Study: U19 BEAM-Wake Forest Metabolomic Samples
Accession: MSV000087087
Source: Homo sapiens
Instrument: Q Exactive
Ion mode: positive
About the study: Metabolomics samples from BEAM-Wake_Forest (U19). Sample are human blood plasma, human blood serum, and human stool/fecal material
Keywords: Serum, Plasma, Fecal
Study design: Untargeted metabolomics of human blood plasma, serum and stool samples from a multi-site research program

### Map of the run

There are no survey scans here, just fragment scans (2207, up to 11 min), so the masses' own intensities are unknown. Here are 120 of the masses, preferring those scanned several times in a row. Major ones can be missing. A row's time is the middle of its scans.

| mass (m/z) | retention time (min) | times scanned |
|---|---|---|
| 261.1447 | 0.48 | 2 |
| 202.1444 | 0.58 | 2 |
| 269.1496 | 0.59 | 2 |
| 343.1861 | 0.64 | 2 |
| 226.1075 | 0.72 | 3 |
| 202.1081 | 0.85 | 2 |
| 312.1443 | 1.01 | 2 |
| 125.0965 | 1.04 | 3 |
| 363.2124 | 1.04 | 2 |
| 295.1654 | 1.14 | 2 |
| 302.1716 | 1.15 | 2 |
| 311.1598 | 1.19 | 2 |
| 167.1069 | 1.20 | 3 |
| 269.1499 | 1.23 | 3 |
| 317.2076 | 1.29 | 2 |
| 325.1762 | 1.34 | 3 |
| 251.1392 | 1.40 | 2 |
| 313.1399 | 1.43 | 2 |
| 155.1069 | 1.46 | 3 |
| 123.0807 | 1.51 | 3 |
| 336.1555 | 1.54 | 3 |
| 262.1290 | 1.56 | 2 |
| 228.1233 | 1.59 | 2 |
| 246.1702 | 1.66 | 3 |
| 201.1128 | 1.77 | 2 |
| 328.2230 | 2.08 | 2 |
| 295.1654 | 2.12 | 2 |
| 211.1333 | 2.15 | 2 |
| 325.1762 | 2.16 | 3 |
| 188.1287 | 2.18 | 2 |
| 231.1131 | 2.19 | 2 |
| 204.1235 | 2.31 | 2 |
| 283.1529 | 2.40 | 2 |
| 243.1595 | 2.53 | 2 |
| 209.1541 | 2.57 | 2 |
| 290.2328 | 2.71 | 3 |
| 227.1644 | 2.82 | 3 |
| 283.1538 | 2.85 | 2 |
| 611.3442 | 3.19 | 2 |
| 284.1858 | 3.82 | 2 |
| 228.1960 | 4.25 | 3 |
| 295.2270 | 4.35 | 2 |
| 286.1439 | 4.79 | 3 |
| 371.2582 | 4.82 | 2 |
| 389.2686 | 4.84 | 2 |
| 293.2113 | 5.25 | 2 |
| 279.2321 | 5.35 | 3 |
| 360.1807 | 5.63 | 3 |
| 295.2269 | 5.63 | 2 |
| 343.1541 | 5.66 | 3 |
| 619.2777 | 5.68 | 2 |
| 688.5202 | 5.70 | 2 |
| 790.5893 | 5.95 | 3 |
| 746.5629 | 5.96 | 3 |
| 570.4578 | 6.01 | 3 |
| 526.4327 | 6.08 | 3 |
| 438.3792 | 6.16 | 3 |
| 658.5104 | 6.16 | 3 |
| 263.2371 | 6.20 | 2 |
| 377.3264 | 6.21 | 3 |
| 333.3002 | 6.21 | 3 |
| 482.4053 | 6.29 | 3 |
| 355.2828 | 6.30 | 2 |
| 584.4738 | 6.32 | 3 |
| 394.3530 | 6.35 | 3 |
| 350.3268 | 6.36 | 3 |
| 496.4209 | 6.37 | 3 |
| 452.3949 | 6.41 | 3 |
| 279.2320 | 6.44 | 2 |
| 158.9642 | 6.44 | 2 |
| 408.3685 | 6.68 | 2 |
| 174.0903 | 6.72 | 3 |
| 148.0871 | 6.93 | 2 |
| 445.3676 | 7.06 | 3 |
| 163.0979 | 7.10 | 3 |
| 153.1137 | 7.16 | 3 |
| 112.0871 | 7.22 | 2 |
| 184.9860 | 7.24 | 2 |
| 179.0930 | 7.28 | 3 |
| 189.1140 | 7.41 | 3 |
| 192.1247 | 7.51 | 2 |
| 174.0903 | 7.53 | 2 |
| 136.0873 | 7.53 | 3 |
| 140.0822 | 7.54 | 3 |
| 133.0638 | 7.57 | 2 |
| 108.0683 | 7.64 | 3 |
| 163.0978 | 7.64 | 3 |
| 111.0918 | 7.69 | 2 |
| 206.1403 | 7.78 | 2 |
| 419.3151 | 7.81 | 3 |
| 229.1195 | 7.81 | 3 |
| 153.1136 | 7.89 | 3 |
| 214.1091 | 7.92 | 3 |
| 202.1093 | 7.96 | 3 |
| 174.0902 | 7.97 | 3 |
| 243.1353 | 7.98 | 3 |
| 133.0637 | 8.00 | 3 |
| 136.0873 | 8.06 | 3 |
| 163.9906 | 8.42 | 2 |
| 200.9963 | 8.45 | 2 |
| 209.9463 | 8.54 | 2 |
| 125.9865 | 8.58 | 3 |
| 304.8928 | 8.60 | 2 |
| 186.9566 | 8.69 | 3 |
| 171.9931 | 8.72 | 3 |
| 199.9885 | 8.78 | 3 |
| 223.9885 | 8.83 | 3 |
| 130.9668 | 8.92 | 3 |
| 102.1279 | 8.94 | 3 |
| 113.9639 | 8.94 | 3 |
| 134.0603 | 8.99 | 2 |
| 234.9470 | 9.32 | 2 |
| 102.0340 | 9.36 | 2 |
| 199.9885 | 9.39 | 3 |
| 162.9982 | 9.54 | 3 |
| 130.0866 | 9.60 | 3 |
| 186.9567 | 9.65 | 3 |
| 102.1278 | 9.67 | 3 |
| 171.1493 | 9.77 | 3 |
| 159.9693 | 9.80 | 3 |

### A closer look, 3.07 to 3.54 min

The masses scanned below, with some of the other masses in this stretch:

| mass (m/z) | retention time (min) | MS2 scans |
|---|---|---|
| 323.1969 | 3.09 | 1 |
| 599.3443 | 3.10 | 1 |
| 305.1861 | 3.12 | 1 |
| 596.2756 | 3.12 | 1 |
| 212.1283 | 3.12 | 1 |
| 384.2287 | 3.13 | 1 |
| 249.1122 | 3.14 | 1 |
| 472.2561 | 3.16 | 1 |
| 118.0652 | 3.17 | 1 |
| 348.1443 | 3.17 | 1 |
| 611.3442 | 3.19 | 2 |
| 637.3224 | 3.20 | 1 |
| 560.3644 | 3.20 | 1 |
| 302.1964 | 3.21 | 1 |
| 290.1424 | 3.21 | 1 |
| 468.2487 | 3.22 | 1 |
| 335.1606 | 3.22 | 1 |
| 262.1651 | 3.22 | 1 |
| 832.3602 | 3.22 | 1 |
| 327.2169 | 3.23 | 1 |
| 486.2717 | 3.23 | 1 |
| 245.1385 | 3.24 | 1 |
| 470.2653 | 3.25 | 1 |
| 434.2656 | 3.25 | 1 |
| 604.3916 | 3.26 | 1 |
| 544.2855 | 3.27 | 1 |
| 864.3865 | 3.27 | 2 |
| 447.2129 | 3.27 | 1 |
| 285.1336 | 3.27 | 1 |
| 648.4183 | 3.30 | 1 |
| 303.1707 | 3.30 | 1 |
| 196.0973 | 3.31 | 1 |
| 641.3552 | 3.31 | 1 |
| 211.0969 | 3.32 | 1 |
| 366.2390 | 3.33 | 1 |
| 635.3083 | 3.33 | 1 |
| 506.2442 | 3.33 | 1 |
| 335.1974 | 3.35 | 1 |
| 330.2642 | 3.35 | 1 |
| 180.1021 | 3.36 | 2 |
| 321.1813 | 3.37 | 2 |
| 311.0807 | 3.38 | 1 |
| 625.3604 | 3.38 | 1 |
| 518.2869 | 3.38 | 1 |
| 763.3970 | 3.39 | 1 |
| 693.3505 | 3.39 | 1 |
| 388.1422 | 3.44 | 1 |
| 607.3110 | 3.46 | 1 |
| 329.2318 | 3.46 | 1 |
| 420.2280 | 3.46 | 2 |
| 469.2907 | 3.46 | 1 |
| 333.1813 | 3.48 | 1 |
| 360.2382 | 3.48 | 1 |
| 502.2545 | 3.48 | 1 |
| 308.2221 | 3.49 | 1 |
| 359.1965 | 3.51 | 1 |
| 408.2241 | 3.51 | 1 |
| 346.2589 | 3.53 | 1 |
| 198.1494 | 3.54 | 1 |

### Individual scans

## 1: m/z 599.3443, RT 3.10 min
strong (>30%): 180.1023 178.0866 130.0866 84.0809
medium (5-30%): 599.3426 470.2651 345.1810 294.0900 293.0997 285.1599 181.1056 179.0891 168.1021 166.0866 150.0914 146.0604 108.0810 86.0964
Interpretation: C32H47N4O7+; most likely C32H46N4O7 as [M+H]+. No structure assigned.
Peak formulas, by exact mass: 84.0809 = C5H10N+ | 86.0964 = C5H12N+ | 108.0810 = C7H10N+ | 130.0866 = C6H12NO2+ | 146.0604 = C9H8NO+ | 150.0914 = C9H12NO+ | 166.0866 = C9H12NO2+ | 168.1021 = C9H14NO2+ | 178.0866 = C10H12NO2+ | 180.1023 = C10H14NO2+ | 285.1599 = C17H21N2O2+ | 345.1810 = C19H25N2O4+ | 470.2651 = C26H36N3O5+ (loss of C6H11NO2) | 599.3426 = C32H47N4O7+ (precursor)

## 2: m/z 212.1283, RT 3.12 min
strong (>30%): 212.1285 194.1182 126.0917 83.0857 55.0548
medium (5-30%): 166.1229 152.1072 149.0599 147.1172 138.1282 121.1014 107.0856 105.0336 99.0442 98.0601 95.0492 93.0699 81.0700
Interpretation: Composition C11H18NO3+; not identified further.
Peak formulas, by exact mass: 55.0548 = C4H7+ (loss of C7H11NO3) | 81.0700 = C6H9+ (loss of C5H9NO3) | 83.0857 = C6H11+ (loss of C5H7NO3) | 93.0699 = C7H9+ (loss of C4H9NO3) | 95.0492 = C6H7O+ (loss of C5H11NO2) | 98.0601 = C5H8NO+ (loss of C6H10O2) | 99.0442 = C5H7O2+ (loss of C6H11NO) | 105.0336 = C7H5O+ | 107.0856 = C8H11+ (loss of C3H7NO3) | 121.1014 = C9H13+ (loss of C2H5NO3) | 126.0917 = C7H12NO+ (loss of C4H6O2) | 138.1282 = C9H16N+ (loss of C2H2O3) | 149.0599 = C9H9O2+ | 152.1072 = C9H14NO+ (loss of C2H4O2) | 166.1229 = C10H16NO+ (loss of CH2O2) | 194.1182 = C11H16NO2+ (loss of H2O) | 212.1285 = C11H18NO3+ (precursor)

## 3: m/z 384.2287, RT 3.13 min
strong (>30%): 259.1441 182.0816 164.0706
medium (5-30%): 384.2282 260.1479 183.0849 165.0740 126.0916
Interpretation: Best ion formula, uncertain: C22H30N3O3+.
Peak formulas, by exact mass: 126.0916 = C7H12NO+ | 164.0706 = C9H10NO2+ | 182.0816 = C9H12NO3+ | 259.1441 = C15H19N2O2+ (loss of C7H11NO) | 384.2282 = C22H30N3O3+ (precursor)

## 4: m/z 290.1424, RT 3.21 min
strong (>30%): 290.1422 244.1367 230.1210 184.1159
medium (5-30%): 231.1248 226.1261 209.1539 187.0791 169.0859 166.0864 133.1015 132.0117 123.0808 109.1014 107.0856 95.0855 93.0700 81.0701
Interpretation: Best ion formula, uncertain: C13H24NO4S+.
Peak formulas, by exact mass: 81.0701 = C6H9+ | 93.0700 = C7H9+ (loss of C6H15NO4S) | 95.0855 = C7H11+ (loss of C6H13NO4S) | 107.0856 = C8H11+ (loss of C5H13NO4S) | 109.1014 = C8H13+ (loss of C5H11NO4S) | 123.0808 = C8H11O+ (loss of C5H13NO3S) | 132.0117 = C4H6NO2S+ (loss of C9H18O2) | 133.1015 = C10H13+ | 166.0864 = C9H12NO2+ | 169.0859 = C9H13O3+ (loss of C4H11NOS) | 184.1159 = C10H18NS+ (loss of C3H6O4) | 187.0791 = C9H15O2S+ (loss of C4H9NO2) | 209.1539 = C13H21O2+ (loss of H3NO2S) | 226.1261 = C12H20NOS+ (loss of CH2O2 + H2O) | 230.1210 = C11H20NO2S+ (loss of C2H4O2) | 244.1367 = C12H22NO2S+ (loss of CH2O2) | 290.1422 = C13H24NO4S+ (precursor)

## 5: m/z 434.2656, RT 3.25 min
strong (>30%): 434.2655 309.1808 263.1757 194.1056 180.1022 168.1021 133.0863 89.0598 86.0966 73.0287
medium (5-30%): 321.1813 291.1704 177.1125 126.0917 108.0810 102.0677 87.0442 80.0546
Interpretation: Formula candidates: C23H36N3O5+, score 0.86. If right, neutral C23H35N3O5, [M+H]+. Under C23H36N3O5+: fragment formulas: 321.1813 C17H25N2O4+, 309.1808 C16H25N2O4+, 291.1704 C16H23N2O3+, 263.1757 C15H23N2O2+, 180.1022 C10H14NO2+, 168.1021 C9H14NO2+, 126.0917 C7H12NO+, 108.0810 C7H10N+, 87.0442 C4H7O2+, 86.0966 C5H12N+, 73.0287 C3H5O2+.

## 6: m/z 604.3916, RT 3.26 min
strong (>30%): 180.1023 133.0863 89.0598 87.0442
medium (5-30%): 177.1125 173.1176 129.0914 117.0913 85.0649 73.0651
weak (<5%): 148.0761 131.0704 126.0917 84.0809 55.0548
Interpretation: Composition C27H58NO13+; not identified further. Class: Organooxygen compounds.
Peak formulas, by exact mass: 55.0548 = C4H7+ | 73.0651 = C4H9O+ | 85.0649 = C5H9O+ | 87.0442 = C4H7O2+ | 89.0598 = C4H9O2+ | 117.0913 = C6H13O2+ | 129.0914 = C7H13O2+ | 131.0704 = C6H11O3+ | 133.0863 = C6H13O3+ | 173.1176 = C9H17O3+ | 177.1125 = C8H17O4+ | 180.1023 = C10H14NO2+

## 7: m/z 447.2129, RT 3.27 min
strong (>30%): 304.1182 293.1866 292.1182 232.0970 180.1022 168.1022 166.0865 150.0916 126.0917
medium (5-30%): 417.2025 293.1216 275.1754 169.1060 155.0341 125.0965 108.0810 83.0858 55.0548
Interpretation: Formula candidates: C23H31N2O7+, score 0.74. Under C23H31N2O7+: fragments: 417.2025 C22H29N2O6+, 304.1182 C16H18NO5+, 293.1866 C16H25N2O3+, 292.1182 C15H18NO5+, 275.1754 C16H23N2O2+, 232.0970 C13H14NO3+, 180.1022 C10H14NO2+, 168.1022 C9H14NO2+, 166.0865 C9H12NO2+, 155.0341 C7H7O4+, 150.0916 C9H12NO+, 126.0917 C7H12NO+, 125.0965 C8H13O+, 108.0810 C7H10N+, 83.0858 C6H11+, 55.0548 C4H7+. Neutral losses: CH2O to 417.2025.

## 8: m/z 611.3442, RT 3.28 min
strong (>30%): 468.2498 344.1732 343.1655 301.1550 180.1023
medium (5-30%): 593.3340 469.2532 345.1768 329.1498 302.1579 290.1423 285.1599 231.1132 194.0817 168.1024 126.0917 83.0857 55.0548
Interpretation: C33H47N4O7+; most likely C33H46N4O7 as [M+H]+. No structure assigned. Class: Tetrapyrroles and derivatives.
Peak formulas, by exact mass: 55.0548 = C4H7+ | 83.0857 = C6H11+ | 126.0917 = C7H12NO+ | 168.1024 = C9H14NO2+ | 180.1023 = C10H14NO2+ | 194.0817 = C10H12NO3+ | 231.1132 = C13H15N2O2+ | 285.1599 = C17H21N2O2+ | 290.1423 = C19H18N2O+• | 301.1550 = C17H21N2O3+ | 329.1498 = C18H21N2O4+ | 343.1655 = C19H23N2O4+ | 344.1732 = C19H24N2O4+• | 468.2498 = C26H34N3O5+ (loss of C7H13NO2) | 593.3340 = C33H45N4O6+ (loss of H2O)

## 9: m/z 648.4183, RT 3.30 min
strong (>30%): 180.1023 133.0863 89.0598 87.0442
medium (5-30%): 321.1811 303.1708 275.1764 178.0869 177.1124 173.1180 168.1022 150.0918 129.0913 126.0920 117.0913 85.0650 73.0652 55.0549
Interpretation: Best ion formula, uncertain: C29H62NO14+. This scan alone may not settle the call.
Peak formulas, by exact mass: 55.0549 = C4H7+ | 73.0652 = C4H9O+ | 85.0650 = C5H9O+ | 87.0442 = C4H7O2+ | 89.0598 = C4H9O2+ | 117.0913 = C6H13O2+ | 129.0913 = C7H13O2+ | 133.0863 = C6H13O3+ | 150.0918 = C9H12NO+ | 168.1022 = C9H14NO2+ | 173.1180 = C9H17O3+ | 177.1124 = C8H17O4+ | 178.0869 = C10H12NO2+ | 180.1023 = C10H14NO2+

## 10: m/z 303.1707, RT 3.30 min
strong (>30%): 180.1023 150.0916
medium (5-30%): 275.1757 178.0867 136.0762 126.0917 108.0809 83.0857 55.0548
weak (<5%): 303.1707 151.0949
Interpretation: Composition C17H23N2O3+; not identified further.
Peak formulas, by exact mass: 55.0548 = C4H7+ | 83.0857 = C6H11+ | 108.0809 = C7H10N+ (loss of C10H13NO3) | 126.0917 = C7H12NO+ (loss of C10H11NO2) | 136.0762 = C8H10NO+ (loss of C9H13NO2) | 150.0916 = C9H12NO+ (loss of C8H11NO2) | 178.0867 = C10H12NO2+ (loss of C7H11NO) | 180.1023 = C10H14NO2+ (loss of C7H9NO) | 275.1757 = C16H23N2O2+ (loss of CO) | 303.1707 = C17H23N2O3+ (precursor)

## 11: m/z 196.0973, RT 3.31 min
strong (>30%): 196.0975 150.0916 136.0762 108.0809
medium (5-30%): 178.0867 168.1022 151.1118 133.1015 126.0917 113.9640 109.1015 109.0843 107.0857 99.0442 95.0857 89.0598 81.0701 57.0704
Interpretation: Composition C10H14NO3+; not identified further.
Peak formulas, by exact mass: 57.0704 = C4H9+ (loss of C6H5NO3) | 81.0701 = C6H9+ (loss of C4H5NO3) | 89.0598 = C4H9O2+ (loss of C6H5NO) | 95.0857 = C7H11+ (loss of C3H3NO3) | 99.0442 = C5H7O2+ (loss of C5H7NO) | 107.0857 = C8H11+ (loss of C2H3NO3) | 108.0809 = C7H10N+ (loss of C3H4O3) | 109.1015 = C8H13+ (loss of C2HNO3) | 126.0917 = C7H12NO+ (loss of C3H2O2) | 136.0762 = C8H10NO+ (loss of C2H4O2) | 150.0916 = C9H12NO+ (loss of CH2O2) | 168.1022 = C9H14NO2+ (loss of CO) | 178.0867 = C10H12NO2+ (loss of H2O) | 196.0975 = C10H14NO3+ (precursor)

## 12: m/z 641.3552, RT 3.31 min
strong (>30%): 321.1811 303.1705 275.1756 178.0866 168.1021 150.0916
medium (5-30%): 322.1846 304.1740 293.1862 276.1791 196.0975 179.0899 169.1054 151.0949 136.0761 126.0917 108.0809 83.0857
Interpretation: Composition C34H49N4O8+; not identified further. Another ion of the same compound would help confirm this.
Peak formulas, by exact mass: 83.0857 = C6H11+ | 108.0809 = C7H10N+ | 126.0917 = C7H12NO+ | 136.0761 = C8H10NO+ | 150.0916 = C9H12NO+ | 168.1021 = C9H14NO2+ | 178.0866 = C10H12NO2+ | 196.0975 = C10H14NO3+ | 275.1756 = C16H23N2O2+ | 293.1862 = C16H25N2O3+ | 303.1705 = C17H23N2O3+ | 321.1811 = C17H25N2O4+

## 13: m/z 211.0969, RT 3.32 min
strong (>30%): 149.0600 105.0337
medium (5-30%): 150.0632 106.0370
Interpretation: C11H15O4+; most likely C11H14O4 as [M+H]+. No structure assigned. Class: Benzene and substituted derivatives.
Ranked candidates for C11H14O4 [M+H]+: 2-(2-Hydroxyethoxy)ethyl benzoate, O=C(OCCOCCO)c1ccccc1, p=0.60 | other, p=0.40
Peak formulas, by exact mass: 105.0337 = C7H5O+ (loss of C4H10O3) | 149.0600 = C9H9O2+ (loss of C2H6O2)

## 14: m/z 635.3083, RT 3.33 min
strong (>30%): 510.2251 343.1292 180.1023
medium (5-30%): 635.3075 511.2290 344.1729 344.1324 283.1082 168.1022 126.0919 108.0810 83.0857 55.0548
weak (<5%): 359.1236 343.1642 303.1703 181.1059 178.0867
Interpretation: C34H43N4O8+; most likely C34H42N4O8 as [M+H]+. No structure assigned. Class: Tetrapyrroles and derivatives.
Peak formulas, by exact mass: 55.0548 = C4H7+ | 83.0857 = C6H11+ | 108.0810 = C7H10N+ | 126.0919 = C7H12NO+ | 168.1022 = C9H14NO2+ | 178.0867 = C10H12NO2+ | 180.1023 = C10H14NO2+ | 283.1082 = C16H15N2O3+ | 303.1703 = C17H23N2O3+ | 343.1292 = C18H19N2O5+ | 359.1236 = C18H19N2O6+ | 510.2251 = C27H32N3O7+ (loss of C7H11NO) | 635.3075 = C34H43N4O8+ (precursor)

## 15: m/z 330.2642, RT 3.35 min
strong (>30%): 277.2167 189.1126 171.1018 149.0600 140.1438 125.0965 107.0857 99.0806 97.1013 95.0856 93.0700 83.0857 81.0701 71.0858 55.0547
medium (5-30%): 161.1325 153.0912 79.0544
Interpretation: Composition C18H36NO4+; not identified further.
Peak formulas, by exact mass: 55.0547 = C4H7+ | 71.0858 = C5H11+ | 79.0544 = C6H7+ | 81.0701 = C6H9+ | 83.0857 = C6H11+ | 93.0700 = C7H9+ | 95.0856 = C7H11+ | 97.1013 = C7H13+ | 99.0806 = C6H11O+ | 107.0857 = C8H11+ | 125.0965 = C8H13O+ | 149.0600 = C9H9O2+ | 153.0912 = C9H13O2+ | 161.1325 = C12H17+ | 171.1018 = C9H15O3+ (loss of C9H21NO) | 189.1126 = C9H17O4+ (loss of C9H19N) | 277.2167 = C18H29O2+ (loss of 2 H2O + NH3)

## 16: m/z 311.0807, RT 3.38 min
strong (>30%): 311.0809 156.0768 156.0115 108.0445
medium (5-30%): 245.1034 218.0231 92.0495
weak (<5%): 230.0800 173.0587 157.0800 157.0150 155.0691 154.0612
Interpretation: [M+H]+, C12H14N4O4S, COc1cc(NS(=O)(=O)c2ccc(N)cc2)nc(OC)n1, Sulfadimethoxine [level 2] Could also be Sulfadoxine (COc1ncnc(NS(=O)(=O)c2ccc(N)cc2)c1OC). Class: Benzene and substituted derivatives.
Peak formulas, by exact mass: 92.0495 = C6H6N+ | 108.0445 = C6H6NO+ | 154.0612 = C6H8N3O2+ (loss of C6H7NO2S) | 156.0115 = C6H6NO2S+ (loss of C6H9N3O2) | 156.0768 = C6H10N3O2+ (loss of C6H5NO2S) | 218.0231 = C6H8N3O4S+ (loss of C6H7N) | 245.1034 = C12H13N4O2+ (loss of H2O2S) | 311.0809 = C12H15N4O4S+ (precursor)

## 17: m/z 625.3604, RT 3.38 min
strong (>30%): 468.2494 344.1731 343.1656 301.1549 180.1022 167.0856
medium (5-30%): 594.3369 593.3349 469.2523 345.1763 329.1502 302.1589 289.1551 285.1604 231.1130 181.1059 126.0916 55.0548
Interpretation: C34H49N4O7+; most likely C34H48N4O7 as [M+H]+. No structure assigned. Class: Tetrapyrroles and derivatives.
Peak formulas, by exact mass: 55.0548 = C4H7+ | 126.0916 = C7H12NO+ | 167.0856 = C13H11+ | 180.1022 = C10H14NO2+ | 231.1130 = C13H15N2O2+ | 285.1604 = C17H21N2O2+ | 289.1551 = C16H21N2O3+ | 301.1549 = C17H21N2O3+ | 329.1502 = C18H21N2O4+ | 343.1656 = C19H23N2O4+ | 344.1731 = C19H24N2O4+• | 468.2494 = C26H34N3O5+ (loss of C8H15NO2) | 593.3349 = C33H45N4O6+ (loss of CH4O)

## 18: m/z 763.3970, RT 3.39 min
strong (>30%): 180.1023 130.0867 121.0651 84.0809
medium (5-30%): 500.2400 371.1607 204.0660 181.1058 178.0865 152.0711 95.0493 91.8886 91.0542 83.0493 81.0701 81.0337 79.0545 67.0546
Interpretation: Small ions: 152.0711 C8H10NO2+, 130.0867 C6H12NO2+, 121.0651 C8H9O+, 95.0493 C6H7O+, 91.0542 C7H7+, 84.0809 C5H10N+, 83.0493 C5H7O+, 81.0701 C6H9+, 81.0337 C5H5O+, 79.0545 C6H7+, 67.0546 C5H7+. Often a marker: 84.0809 (lysine or pipecolate immonium); isomers are possible.

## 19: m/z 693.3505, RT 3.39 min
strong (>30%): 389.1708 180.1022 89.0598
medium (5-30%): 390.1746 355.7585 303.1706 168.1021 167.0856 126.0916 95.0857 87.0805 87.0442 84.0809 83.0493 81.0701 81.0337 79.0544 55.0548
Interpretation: Best ion formula, uncertain: C35H50N4NaO9+. Another ion of the same compound would help confirm this.
Peak formulas, by exact mass: 55.0548 = C4H7+ | 79.0544 = C6H7+ | 81.0337 = C5H5O+ | 81.0701 = C6H9+ | 83.0493 = C5H7O+ | 84.0809 = C5H10N+ | 87.0442 = C4H7O2+ | 87.0805 = C5H11O+ | 95.0857 = C7H11+ | 126.0916 = C7H12NO+ | 167.0856 = C13H11+ | 168.1021 = C9H14NO2+ | 180.1022 = C10H14NO2+ | 303.1706 = C17H23N2O3+ | 389.1708 = C20H25N2O6+

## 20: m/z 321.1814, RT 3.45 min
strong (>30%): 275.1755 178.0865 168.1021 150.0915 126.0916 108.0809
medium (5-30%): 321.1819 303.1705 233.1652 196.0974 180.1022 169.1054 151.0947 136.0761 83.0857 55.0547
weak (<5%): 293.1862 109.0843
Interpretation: C17H25N2O4+; most likely C17H24N2O4 as [M+H]+. No structure assigned.
Peak formulas, by exact mass: 55.0547 = C4H7+ | 83.0857 = C6H11+ | 108.0809 = C7H10N+ | 126.0916 = C7H12NO+ (loss of C10H13NO3) | 136.0761 = C8H10NO+ (loss of C9H15NO3) | 150.0915 = C9H12NO+ (loss of C8H13NO3) | 168.1021 = C9H14NO2+ (loss of C8H11NO2) | 178.0865 = C10H12NO2+ (loss of C7H13NO2) | 180.1022 = C10H14NO2+ (loss of C7H11NO2) | 196.0974 = C10H14NO3+ (loss of C7H11NO) | 233.1652 = C14H21N2O+ (loss of C3H4O3) | 275.1755 = C16H23N2O2+ (loss of CH2O2) | 293.1862 = C16H25N2O3+ (loss of CO) | 303.1705 = C17H23N2O3+ (loss of H2O) | 321.1819 = C17H25N2O4+ (precursor)

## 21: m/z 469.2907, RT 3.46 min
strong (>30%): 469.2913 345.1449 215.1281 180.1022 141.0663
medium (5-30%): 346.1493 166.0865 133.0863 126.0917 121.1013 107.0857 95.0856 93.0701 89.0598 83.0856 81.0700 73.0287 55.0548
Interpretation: Small ions: 141.0663 C6H9N2O2+, 133.0863 C6H13O3+, 126.0917 C7H12NO+, 121.1013 C9H13+, 107.0857 C8H11+, 95.0856 C7H11+, 93.0701 C7H9+, 89.0598 C4H9O2+, 83.0856 C6H11+, 81.0700 C6H9+, 73.0287 C3H5O2+, 55.0548 C4H7+. Often a marker: 89.0598 (polyethylene glycol unit); isomers are possible.

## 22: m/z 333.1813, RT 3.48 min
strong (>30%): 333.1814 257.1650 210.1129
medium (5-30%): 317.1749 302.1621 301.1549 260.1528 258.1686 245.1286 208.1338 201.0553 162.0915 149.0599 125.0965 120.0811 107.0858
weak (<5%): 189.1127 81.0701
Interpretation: C18H25N2O4+; most likely C18H24N2O4 as [M+H]+. No structure assigned.
Peak formulas, by exact mass: 81.0701 = C6H9+ | 107.0858 = C8H11+ | 120.0811 = C8H10N+ | 125.0965 = C8H13O+ | 149.0599 = C9H9O2+ (loss of C9H16N2O2) | 162.0915 = C10H12NO+ (loss of C8H13NO3) | 189.1127 = C9H17O4+ (loss of C9H8N2) | 201.0553 = C12H9O3+ (loss of C6H16N2O) | 208.1338 = C12H18NO2+ (loss of C6H7NO2) | 210.1129 = C11H16NO3+ (loss of C7H9NO) | 245.1286 = C14H17N2O2+ (loss of C4H8O2) | 257.1650 = C16H21N2O+ (loss of C2H4O3) | 301.1549 = C17H21N2O3+ (loss of CH4O) | 302.1621 = C17H22N2O3+• | 333.1814 = C18H25N2O4+ (precursor)

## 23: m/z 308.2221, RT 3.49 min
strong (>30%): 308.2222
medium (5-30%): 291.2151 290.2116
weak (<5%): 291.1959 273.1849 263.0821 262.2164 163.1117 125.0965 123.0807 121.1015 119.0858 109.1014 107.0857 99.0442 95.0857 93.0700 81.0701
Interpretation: Composition C18H30NO3+; not identified further.
Peak formulas, by exact mass: 81.0701 = C6H9+ | 93.0700 = C7H9+ | 95.0857 = C7H11+ | 99.0442 = C5H7O2+ | 107.0857 = C8H11+ | 109.1014 = C8H13+ (loss of C10H17NO3) | 119.0858 = C9H11+ (loss of C9H19NO3) | 121.1015 = C9H13+ (loss of C9H17NO3) | 123.0807 = C8H11O+ (loss of C10H19NO2) | 125.0965 = C8H13O+ (loss of C10H17NO2) | 163.1117 = C11H15O+ (loss of C7H15NO2) | 262.2164 = C17H28NO+ (loss of CH2O2) | 273.1849 = C18H25O2+ (loss of H2O + NH3) | 290.2116 = C18H28NO2+ (loss of H2O) | 291.1959 = C18H27O3+ (loss of NH3) | 308.2222 = C18H30NO3+ (precursor)

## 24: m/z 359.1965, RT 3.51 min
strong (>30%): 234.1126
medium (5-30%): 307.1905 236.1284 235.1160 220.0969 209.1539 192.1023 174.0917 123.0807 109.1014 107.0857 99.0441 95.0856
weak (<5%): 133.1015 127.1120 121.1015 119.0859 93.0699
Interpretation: Best ion formula, uncertain: C20H27N2O4+. Another ion of the same compound would help confirm this.
Peak formulas, by exact mass: 93.0699 = C7H9+ | 95.0856 = C7H11+ | 99.0441 = C5H7O2+ | 107.0857 = C8H11+ | 109.1014 = C8H13+ | 119.0859 = C9H11+ | 121.1015 = C9H13+ | 123.0807 = C8H11O+ | 127.1120 = C8H15O+ | 133.1015 = C10H13+ | 174.0917 = C11H12NO+ (loss of C9H15NO3) | 192.1023 = C11H14NO2+ (loss of C9H13NO2) | 209.1539 = C13H21O2+ (loss of C7H6N2O2) | 220.0969 = C12H14NO3+ (loss of C8H13NO) | 234.1126 = C13H16NO3+ (loss of C7H11NO) | 236.1284 = C13H18NO3+ (loss of C7H9NO)

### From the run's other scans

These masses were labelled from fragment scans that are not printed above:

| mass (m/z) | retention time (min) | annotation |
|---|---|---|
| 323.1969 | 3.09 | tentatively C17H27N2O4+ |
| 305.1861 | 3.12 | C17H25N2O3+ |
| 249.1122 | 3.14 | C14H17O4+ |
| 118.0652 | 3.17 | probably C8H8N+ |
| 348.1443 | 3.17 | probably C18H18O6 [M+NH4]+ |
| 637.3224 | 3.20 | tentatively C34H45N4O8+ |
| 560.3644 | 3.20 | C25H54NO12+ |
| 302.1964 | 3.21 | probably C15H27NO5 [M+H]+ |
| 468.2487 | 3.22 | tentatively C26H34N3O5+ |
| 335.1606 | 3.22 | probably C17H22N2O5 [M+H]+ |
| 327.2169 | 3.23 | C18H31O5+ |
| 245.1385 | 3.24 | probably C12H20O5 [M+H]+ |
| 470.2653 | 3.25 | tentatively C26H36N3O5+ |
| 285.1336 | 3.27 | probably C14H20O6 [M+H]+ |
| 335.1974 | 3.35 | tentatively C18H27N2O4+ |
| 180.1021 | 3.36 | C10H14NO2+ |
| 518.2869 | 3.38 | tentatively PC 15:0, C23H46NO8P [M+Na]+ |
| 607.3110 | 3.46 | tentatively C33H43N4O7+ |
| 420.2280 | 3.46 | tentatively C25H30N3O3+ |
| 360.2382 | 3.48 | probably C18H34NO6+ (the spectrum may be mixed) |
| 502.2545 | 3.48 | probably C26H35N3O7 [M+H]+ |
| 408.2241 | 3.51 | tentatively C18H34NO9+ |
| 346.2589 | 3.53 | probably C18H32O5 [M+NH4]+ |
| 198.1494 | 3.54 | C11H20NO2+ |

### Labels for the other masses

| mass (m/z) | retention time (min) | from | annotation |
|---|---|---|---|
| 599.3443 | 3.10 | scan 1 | probably C32H46N4O7 [M+H]+ |
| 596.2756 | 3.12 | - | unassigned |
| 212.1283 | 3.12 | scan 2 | C11H18NO3+ |
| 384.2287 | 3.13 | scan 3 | tentatively C22H30N3O3+ |
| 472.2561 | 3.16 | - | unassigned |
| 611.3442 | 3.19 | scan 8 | probably C33H46N4O7 [M+H]+ |
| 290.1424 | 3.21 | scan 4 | tentatively C13H24NO4S+ |
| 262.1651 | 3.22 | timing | probably [M+NH4]+ of the molecule that gives 245.1385 (C12H20O5) |
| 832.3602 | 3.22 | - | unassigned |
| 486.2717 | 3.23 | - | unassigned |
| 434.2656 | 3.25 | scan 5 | unassigned |
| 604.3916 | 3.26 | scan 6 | C27H58NO13+ |
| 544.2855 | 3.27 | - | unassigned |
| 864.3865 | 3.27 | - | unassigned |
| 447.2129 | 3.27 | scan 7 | unassigned |
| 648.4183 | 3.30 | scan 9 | tentatively C29H62NO14+ |
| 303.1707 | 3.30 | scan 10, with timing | probably [M+H-H2O]+ of the molecule that gives 321.1813 (C17H24N2O4) |
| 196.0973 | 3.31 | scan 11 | C10H14NO3+ |
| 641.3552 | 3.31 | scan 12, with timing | probably [2M+H]+ of the molecule that gives 321.1813 (C17H24N2O4) |
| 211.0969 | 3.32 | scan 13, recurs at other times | probably C11H14O4 [M+H]+ (perhaps background, or a peak's tail) |
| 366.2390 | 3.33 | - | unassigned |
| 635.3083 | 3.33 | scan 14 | probably C34H42N4O8 [M+H]+ |
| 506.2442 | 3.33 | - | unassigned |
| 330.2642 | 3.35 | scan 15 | C18H36NO4+ |
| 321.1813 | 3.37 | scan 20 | probably C17H24N2O4 [M+H]+ |
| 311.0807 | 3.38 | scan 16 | putatively Sulfadimethoxine or an isomer, C12H14N4O4S [M+H]+, often an added standard |
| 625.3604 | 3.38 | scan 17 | probably C34H48N4O7 [M+H]+ |
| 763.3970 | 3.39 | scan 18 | unassigned |
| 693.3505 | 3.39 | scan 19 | tentatively C35H50N4NaO9+ |
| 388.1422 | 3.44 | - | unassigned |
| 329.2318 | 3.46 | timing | probably [M+H]+ of the molecule that gives 346.2589 (C18H32O5) |
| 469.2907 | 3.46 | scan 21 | unassigned |
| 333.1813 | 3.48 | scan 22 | probably C18H24N2O4 [M+H]+ |
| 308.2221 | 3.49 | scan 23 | C18H30NO3+ |
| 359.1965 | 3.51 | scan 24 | tentatively C20H27N2O4+ |

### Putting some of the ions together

- At 3.24 min, 2 masses probably come from one molecule, C12H20O5: 245.1385 [M+H]+ and 262.1651 [M+NH4]+.
- At 3.37 min, 3 masses probably come from one molecule, C17H24N2O4: 321.1813 [M+H]+, 303.1707 [M+H-H2O]+ and 641.3552 [2M+H]+.
- At 3.53 min, 2 masses probably come from one molecule, C18H32O5: 346.2589 [M+NH4]+ and 329.2318 [M+H]+.